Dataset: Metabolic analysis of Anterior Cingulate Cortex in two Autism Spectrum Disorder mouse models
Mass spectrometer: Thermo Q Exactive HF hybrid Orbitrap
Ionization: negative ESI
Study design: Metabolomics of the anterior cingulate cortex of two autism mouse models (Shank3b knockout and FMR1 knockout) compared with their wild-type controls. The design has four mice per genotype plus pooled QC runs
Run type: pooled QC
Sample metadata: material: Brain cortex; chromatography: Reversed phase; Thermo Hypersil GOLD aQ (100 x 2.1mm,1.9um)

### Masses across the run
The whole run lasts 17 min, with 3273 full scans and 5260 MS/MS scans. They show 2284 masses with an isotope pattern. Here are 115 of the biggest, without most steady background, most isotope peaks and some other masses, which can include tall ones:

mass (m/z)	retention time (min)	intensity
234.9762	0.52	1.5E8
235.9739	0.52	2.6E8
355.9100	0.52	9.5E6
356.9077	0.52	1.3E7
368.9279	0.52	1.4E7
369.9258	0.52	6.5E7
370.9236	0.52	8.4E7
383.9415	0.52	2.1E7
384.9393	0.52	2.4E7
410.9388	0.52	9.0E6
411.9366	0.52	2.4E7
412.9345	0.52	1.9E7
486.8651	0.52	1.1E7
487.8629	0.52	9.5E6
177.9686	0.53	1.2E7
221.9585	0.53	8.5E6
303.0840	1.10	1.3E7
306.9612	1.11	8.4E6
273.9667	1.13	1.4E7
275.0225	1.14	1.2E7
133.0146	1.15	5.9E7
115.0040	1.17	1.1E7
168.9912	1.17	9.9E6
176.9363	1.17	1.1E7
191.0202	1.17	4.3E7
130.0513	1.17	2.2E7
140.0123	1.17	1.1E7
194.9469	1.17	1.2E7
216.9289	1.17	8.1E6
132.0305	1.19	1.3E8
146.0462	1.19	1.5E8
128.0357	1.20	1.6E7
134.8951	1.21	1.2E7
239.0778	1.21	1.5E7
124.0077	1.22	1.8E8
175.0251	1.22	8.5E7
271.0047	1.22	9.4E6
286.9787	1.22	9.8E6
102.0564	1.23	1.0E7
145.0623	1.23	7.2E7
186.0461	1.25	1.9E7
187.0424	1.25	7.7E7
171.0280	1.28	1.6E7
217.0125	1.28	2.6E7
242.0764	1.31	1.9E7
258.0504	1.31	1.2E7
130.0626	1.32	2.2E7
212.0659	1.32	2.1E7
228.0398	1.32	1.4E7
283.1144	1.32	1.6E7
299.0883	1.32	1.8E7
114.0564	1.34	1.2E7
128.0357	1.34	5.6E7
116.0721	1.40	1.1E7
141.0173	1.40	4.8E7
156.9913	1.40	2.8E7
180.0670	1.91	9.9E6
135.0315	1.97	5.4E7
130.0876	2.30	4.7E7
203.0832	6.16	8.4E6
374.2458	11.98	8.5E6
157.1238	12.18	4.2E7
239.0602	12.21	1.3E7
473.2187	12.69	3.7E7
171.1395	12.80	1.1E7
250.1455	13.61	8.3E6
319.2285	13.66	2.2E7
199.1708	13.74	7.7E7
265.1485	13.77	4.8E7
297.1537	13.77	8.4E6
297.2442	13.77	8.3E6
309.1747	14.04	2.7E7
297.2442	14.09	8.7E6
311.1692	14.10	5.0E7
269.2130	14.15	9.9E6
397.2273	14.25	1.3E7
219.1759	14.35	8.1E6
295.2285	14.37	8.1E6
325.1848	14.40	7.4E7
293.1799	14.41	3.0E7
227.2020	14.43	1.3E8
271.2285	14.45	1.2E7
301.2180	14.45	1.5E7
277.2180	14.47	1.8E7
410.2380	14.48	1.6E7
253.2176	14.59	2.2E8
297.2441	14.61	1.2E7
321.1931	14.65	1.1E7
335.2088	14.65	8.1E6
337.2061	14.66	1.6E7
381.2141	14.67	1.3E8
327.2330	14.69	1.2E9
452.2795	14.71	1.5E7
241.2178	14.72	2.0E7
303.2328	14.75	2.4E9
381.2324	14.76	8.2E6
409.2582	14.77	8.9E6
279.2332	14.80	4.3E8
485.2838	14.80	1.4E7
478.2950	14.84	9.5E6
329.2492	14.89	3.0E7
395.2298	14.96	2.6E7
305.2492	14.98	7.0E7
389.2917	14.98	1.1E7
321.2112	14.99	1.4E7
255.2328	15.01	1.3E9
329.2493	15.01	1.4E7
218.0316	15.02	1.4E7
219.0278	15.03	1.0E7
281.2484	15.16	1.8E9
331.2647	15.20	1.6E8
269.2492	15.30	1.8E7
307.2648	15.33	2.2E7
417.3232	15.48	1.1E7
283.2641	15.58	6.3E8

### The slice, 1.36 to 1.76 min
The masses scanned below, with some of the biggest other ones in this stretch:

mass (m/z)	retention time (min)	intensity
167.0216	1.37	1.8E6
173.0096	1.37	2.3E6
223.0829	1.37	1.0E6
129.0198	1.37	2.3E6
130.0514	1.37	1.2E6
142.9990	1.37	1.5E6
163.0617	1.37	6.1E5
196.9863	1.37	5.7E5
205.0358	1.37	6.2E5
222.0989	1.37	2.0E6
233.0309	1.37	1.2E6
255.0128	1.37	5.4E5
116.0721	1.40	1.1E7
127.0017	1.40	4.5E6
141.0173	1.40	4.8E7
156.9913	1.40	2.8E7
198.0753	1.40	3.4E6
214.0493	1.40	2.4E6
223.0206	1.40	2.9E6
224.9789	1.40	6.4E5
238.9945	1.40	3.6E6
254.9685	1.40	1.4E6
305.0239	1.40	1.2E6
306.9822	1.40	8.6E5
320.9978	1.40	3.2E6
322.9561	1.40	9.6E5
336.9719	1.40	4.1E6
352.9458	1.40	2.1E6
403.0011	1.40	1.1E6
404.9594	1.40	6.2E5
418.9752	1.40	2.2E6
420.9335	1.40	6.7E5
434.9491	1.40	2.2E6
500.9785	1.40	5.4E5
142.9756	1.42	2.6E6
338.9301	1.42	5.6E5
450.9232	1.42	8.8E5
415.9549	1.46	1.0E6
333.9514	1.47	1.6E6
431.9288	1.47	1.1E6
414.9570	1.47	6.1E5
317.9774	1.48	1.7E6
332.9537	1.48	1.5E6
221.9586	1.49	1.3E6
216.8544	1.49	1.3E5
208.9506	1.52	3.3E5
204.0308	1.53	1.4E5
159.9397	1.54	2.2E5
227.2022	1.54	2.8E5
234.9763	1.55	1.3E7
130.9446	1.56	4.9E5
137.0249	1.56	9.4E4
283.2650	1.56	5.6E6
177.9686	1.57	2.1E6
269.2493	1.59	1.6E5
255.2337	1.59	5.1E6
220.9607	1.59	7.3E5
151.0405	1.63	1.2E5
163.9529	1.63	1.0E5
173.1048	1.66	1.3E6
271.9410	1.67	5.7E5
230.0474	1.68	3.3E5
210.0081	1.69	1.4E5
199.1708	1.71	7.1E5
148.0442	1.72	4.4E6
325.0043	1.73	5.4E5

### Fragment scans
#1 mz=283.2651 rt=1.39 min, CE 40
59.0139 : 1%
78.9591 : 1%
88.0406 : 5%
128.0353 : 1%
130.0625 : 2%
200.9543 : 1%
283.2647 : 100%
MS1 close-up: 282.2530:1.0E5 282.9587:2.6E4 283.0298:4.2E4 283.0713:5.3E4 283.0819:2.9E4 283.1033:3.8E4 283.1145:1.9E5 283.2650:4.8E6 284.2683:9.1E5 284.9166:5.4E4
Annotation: Ion formula C18H35O2-; adduct and structure open.

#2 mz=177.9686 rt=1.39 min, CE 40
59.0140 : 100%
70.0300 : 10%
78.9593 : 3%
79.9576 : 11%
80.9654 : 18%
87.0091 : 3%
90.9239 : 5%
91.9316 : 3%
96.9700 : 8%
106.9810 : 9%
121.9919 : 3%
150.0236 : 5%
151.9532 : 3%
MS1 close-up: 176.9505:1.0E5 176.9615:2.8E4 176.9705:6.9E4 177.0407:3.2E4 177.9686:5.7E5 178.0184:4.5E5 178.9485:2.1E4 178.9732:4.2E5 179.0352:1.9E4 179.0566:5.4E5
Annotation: Unknown.

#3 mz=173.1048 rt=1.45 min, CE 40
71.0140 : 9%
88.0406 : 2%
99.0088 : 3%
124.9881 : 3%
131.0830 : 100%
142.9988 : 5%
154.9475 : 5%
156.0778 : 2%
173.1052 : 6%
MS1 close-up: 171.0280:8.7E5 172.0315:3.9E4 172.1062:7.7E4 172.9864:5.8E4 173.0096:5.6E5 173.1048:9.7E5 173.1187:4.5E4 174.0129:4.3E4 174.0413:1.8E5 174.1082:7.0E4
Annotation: Ion formula C6H13N4O2-; adduct and structure open. Likely class: Carboxylic acids and derivatives.
Peak formulas, by exact mass:
- 71.0140 C3H3O2-
- 131.0830 C5H11N2O2- (loss of CH2N2)
- 173.1052 precursor

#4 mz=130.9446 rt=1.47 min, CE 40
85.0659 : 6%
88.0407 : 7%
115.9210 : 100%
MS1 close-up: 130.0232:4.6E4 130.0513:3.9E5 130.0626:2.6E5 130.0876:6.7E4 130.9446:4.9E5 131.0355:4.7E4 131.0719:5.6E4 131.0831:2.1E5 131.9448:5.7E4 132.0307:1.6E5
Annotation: Reads as inorganic or metal-containing ion. This scan alone may not settle the call.

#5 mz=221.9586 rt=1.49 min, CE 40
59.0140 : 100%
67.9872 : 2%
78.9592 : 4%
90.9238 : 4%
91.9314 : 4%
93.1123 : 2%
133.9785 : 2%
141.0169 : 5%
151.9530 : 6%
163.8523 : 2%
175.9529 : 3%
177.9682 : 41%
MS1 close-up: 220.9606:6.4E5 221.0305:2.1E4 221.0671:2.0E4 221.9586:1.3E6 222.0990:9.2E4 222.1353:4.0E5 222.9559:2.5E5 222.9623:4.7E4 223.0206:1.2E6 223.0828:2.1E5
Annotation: Losses from the precursor: CO2 to 177.9682.

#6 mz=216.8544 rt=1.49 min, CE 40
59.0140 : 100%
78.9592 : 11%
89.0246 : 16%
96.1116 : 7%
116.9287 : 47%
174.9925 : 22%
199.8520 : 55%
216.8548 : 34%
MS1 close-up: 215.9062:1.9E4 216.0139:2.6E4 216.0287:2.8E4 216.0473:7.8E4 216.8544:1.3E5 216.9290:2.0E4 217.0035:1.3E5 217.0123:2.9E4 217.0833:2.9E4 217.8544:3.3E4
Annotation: Not annotated. The spectrum may be mixed.

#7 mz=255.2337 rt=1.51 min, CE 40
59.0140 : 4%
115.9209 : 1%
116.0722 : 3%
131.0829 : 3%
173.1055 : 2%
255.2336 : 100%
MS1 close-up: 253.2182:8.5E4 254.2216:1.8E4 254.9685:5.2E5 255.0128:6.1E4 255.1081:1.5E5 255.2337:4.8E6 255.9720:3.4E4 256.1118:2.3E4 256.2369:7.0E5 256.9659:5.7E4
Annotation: Likely formula C16H32O2 ([M-H]-, ion C16H31O2-).

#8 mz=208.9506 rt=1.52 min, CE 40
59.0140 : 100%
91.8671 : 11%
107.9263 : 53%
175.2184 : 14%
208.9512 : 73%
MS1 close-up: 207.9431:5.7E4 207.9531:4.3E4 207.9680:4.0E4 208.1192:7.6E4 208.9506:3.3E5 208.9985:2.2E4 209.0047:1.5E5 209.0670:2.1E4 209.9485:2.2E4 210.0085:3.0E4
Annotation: Reads as inorganic or metal-containing ion. This scan alone may not settle the call.

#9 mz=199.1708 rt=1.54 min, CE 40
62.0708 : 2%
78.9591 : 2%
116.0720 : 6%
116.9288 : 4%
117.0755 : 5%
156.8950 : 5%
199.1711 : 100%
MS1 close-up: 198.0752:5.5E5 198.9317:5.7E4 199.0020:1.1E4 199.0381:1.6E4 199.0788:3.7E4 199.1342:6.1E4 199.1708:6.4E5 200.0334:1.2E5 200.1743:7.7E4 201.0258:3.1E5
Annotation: Ion formula C12H23O2-; adduct and structure open.

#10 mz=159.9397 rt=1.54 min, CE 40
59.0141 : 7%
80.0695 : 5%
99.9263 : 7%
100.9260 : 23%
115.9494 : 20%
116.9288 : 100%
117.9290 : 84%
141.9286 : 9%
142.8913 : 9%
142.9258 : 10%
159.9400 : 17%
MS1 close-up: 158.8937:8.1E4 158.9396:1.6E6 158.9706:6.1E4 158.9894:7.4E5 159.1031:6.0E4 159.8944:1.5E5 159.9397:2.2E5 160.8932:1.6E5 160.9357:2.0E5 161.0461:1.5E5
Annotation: Reads as inorganic or metal-containing ion.

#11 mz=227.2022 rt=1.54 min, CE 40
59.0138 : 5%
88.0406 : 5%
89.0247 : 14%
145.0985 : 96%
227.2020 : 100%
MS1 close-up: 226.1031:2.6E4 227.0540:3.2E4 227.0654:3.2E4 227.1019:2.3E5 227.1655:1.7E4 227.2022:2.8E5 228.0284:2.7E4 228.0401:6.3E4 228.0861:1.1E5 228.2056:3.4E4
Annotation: Ion formula C14H27O2-; adduct and structure open. Some main peaks are unassigned, so the spectrum may be mixed. The spectrum may be mixed.

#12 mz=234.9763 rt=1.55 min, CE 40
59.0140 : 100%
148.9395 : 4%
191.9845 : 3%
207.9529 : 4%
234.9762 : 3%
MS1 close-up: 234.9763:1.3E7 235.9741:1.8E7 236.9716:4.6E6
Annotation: Candidate ion formulas, none certain: C6H4ClN2O6-, score 0.10.

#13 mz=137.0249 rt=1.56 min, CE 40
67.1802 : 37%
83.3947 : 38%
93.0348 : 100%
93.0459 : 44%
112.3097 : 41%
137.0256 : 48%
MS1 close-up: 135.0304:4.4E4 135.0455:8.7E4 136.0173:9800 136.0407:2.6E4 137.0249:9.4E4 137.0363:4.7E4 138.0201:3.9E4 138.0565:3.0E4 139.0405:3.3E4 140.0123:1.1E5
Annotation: Tentatively Salicylic acid, O=C(O)c1ccccc1O (C7H6O3, [M-H]-).

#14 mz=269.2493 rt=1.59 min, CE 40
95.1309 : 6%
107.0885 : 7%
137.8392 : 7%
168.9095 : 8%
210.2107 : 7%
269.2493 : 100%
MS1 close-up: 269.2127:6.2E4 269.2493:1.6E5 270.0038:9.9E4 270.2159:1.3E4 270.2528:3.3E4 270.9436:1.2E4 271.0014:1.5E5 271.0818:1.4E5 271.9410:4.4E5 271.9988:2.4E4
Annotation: Ion formula C17H33O2-; adduct and structure open.

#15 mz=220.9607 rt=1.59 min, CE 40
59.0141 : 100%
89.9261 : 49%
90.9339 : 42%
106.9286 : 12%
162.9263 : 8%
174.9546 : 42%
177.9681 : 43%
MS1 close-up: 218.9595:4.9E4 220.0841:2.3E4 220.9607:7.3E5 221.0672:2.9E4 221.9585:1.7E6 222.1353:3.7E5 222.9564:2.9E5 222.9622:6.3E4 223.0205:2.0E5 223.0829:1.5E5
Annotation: Reads as inorganic or metal-containing ion.

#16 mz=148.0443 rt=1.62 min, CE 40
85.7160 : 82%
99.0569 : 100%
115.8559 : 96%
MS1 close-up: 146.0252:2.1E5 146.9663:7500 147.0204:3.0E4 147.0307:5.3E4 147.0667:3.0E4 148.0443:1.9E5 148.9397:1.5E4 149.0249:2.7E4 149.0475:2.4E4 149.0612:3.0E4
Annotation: Ion formula probably C5H10NO2S-. This scan alone may not settle the call. Some main peaks are unassigned, so the spectrum may be mixed.

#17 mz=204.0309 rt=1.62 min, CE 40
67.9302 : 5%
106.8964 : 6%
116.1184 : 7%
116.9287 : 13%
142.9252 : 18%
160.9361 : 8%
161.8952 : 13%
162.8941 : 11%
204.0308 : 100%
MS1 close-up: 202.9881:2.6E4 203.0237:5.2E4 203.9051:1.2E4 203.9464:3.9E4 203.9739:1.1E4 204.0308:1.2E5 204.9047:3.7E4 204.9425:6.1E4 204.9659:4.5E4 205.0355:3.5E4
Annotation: Reads as inorganic or metal-containing ion.

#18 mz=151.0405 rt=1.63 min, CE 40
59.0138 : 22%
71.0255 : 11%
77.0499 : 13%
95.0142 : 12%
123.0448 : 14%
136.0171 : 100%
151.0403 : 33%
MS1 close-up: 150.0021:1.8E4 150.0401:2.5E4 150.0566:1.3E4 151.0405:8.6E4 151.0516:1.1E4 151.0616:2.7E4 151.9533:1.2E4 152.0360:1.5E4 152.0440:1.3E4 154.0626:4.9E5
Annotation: Likely formula C8H8O3 ([M-H]-, ion C8H7O3-).
Peak formulas, by exact mass:
- 59.0138 C2H3O2- (loss of C6H4O)
- 95.0142 C5H3O2- (loss of C3H4O)
- 123.0448 C7H7O2- (loss of CO)
- 136.0171 C7H4O3-•
- 151.0403 precursor
Possible structures for C8H8O3 [M-H]- (probability):
- Methyl salicylate, COC(=O)c1ccccc1O 0.11
- 2-hydroxy-4-methoxybenzaldehyde, COc1ccc(C=O)c(O)c1 0.06
- something else 0.83

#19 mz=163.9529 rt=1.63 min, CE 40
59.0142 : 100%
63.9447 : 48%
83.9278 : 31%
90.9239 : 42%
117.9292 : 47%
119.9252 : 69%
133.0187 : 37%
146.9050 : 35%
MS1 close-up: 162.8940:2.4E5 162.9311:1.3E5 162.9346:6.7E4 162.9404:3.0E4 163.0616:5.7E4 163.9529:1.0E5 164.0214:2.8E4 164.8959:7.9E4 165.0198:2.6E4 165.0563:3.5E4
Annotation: Reads as inorganic or metal-containing ion.

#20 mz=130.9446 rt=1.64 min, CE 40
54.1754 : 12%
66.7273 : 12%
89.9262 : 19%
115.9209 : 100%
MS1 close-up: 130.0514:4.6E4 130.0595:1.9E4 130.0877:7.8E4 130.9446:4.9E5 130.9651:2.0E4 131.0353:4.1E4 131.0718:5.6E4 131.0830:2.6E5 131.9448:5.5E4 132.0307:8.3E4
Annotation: Reads as inorganic or metal-containing ion.

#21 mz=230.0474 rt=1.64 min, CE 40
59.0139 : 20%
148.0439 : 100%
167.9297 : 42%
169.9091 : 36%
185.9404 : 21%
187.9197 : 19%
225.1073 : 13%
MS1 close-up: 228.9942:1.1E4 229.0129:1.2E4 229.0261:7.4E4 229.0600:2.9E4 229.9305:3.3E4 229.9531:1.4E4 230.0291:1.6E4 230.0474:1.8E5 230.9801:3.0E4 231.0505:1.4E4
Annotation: Reads as inorganic or metal-containing ion.

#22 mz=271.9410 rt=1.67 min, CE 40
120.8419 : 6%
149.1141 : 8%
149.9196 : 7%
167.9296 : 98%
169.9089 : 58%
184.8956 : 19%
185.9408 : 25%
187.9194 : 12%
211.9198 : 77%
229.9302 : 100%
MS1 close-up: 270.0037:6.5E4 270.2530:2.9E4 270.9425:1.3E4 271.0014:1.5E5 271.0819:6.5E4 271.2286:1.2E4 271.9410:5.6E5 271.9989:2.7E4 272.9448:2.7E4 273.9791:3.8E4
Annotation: Reads as inorganic or metal-containing ion.

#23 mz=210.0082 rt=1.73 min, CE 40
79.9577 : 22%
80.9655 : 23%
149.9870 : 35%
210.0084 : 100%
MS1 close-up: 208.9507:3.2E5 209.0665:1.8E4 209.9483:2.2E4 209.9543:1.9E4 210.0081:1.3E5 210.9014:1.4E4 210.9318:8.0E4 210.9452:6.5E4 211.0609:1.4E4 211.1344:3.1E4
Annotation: Ion formula C5H8NO6S-; adduct and structure open.
Peak formulas, by exact mass:
- 80.9655 HO3S-
- 149.9870 C3H4NO4S- (loss of C2H4O2)
- 210.0084 precursor

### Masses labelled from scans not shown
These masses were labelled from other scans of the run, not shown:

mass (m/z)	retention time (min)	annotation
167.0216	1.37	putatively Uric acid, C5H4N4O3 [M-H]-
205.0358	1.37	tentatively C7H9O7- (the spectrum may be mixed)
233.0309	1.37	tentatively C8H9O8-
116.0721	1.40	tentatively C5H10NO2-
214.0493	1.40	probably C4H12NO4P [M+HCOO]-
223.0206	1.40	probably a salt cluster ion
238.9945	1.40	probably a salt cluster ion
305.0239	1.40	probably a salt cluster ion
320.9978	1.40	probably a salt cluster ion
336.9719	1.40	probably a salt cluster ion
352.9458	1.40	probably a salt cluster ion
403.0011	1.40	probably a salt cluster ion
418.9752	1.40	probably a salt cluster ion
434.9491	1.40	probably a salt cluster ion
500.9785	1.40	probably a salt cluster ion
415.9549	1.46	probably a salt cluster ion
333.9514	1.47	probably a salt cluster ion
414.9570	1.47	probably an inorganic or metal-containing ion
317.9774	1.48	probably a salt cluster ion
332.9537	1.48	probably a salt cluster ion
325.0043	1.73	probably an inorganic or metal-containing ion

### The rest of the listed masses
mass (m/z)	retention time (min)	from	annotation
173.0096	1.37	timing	probably [M-H]- of the molecule that gives 233.0309 (tentatively C6H6O6)
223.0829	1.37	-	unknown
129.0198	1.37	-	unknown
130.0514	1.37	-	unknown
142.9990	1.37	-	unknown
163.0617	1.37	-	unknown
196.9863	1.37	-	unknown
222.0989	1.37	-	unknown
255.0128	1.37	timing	probably [M-H+CH3COONa]- of the molecule that gives 233.0309 (tentatively C6H6O6)
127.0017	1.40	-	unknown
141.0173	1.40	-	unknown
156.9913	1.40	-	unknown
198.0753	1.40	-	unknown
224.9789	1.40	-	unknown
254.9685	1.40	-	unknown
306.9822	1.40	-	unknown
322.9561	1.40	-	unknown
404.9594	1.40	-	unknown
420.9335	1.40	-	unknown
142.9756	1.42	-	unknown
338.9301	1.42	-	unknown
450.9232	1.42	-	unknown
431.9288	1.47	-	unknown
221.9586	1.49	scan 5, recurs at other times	unknown (perhaps background, or a peak's tail)
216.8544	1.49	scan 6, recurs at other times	unknown (perhaps background, or a peak's tail)
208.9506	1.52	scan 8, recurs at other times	probably an inorganic or metal-containing ion (perhaps background, or a peak's tail)
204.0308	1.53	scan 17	probably an inorganic or metal-containing ion
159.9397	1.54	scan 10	probably an inorganic or metal-containing ion
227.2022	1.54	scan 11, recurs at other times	probably C14H27O2- (the spectrum may be mixed) (perhaps background, or a peak's tail)
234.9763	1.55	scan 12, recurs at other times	unknown (perhaps background, or a peak's tail)
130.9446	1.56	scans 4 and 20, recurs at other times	probably an inorganic or metal-containing ion (perhaps background, or a peak's tail)
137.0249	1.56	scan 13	tentatively Salicylic acid, C7H6O3 [M-H]-
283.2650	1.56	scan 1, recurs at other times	probably C18H35O2- (perhaps background, or a peak's tail)
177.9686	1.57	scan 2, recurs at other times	unknown (perhaps background, or a peak's tail)
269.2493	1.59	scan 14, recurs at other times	probably C17H33O2- (perhaps background, or a peak's tail)
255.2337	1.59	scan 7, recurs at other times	probably C16H32O2 [M-H]- (perhaps background, or a peak's tail)
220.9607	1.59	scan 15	probably an inorganic or metal-containing ion
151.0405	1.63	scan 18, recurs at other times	probably C8H8O3 [M-H]- (perhaps background, or a peak's tail)
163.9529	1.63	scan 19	probably an inorganic or metal-containing ion
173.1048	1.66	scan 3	C6H13N4O2-
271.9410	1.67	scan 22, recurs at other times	probably an inorganic or metal-containing ion (perhaps background, or a peak's tail)
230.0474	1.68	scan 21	probably an inorganic or metal-containing ion
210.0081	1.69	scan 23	C5H8NO6S-
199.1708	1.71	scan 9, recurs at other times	probably C12H23O2- (perhaps background, or a peak's tail)
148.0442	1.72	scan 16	tentatively C5H10NO2S- (the spectrum may be mixed)

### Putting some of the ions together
- At 1.37 min, 3 masses probably come from one molecule, C6H6O6: 233.0309 [M+CH3COO]-, 173.0096 [M-H]- and 255.0128 [M-H+CH3COONa]-.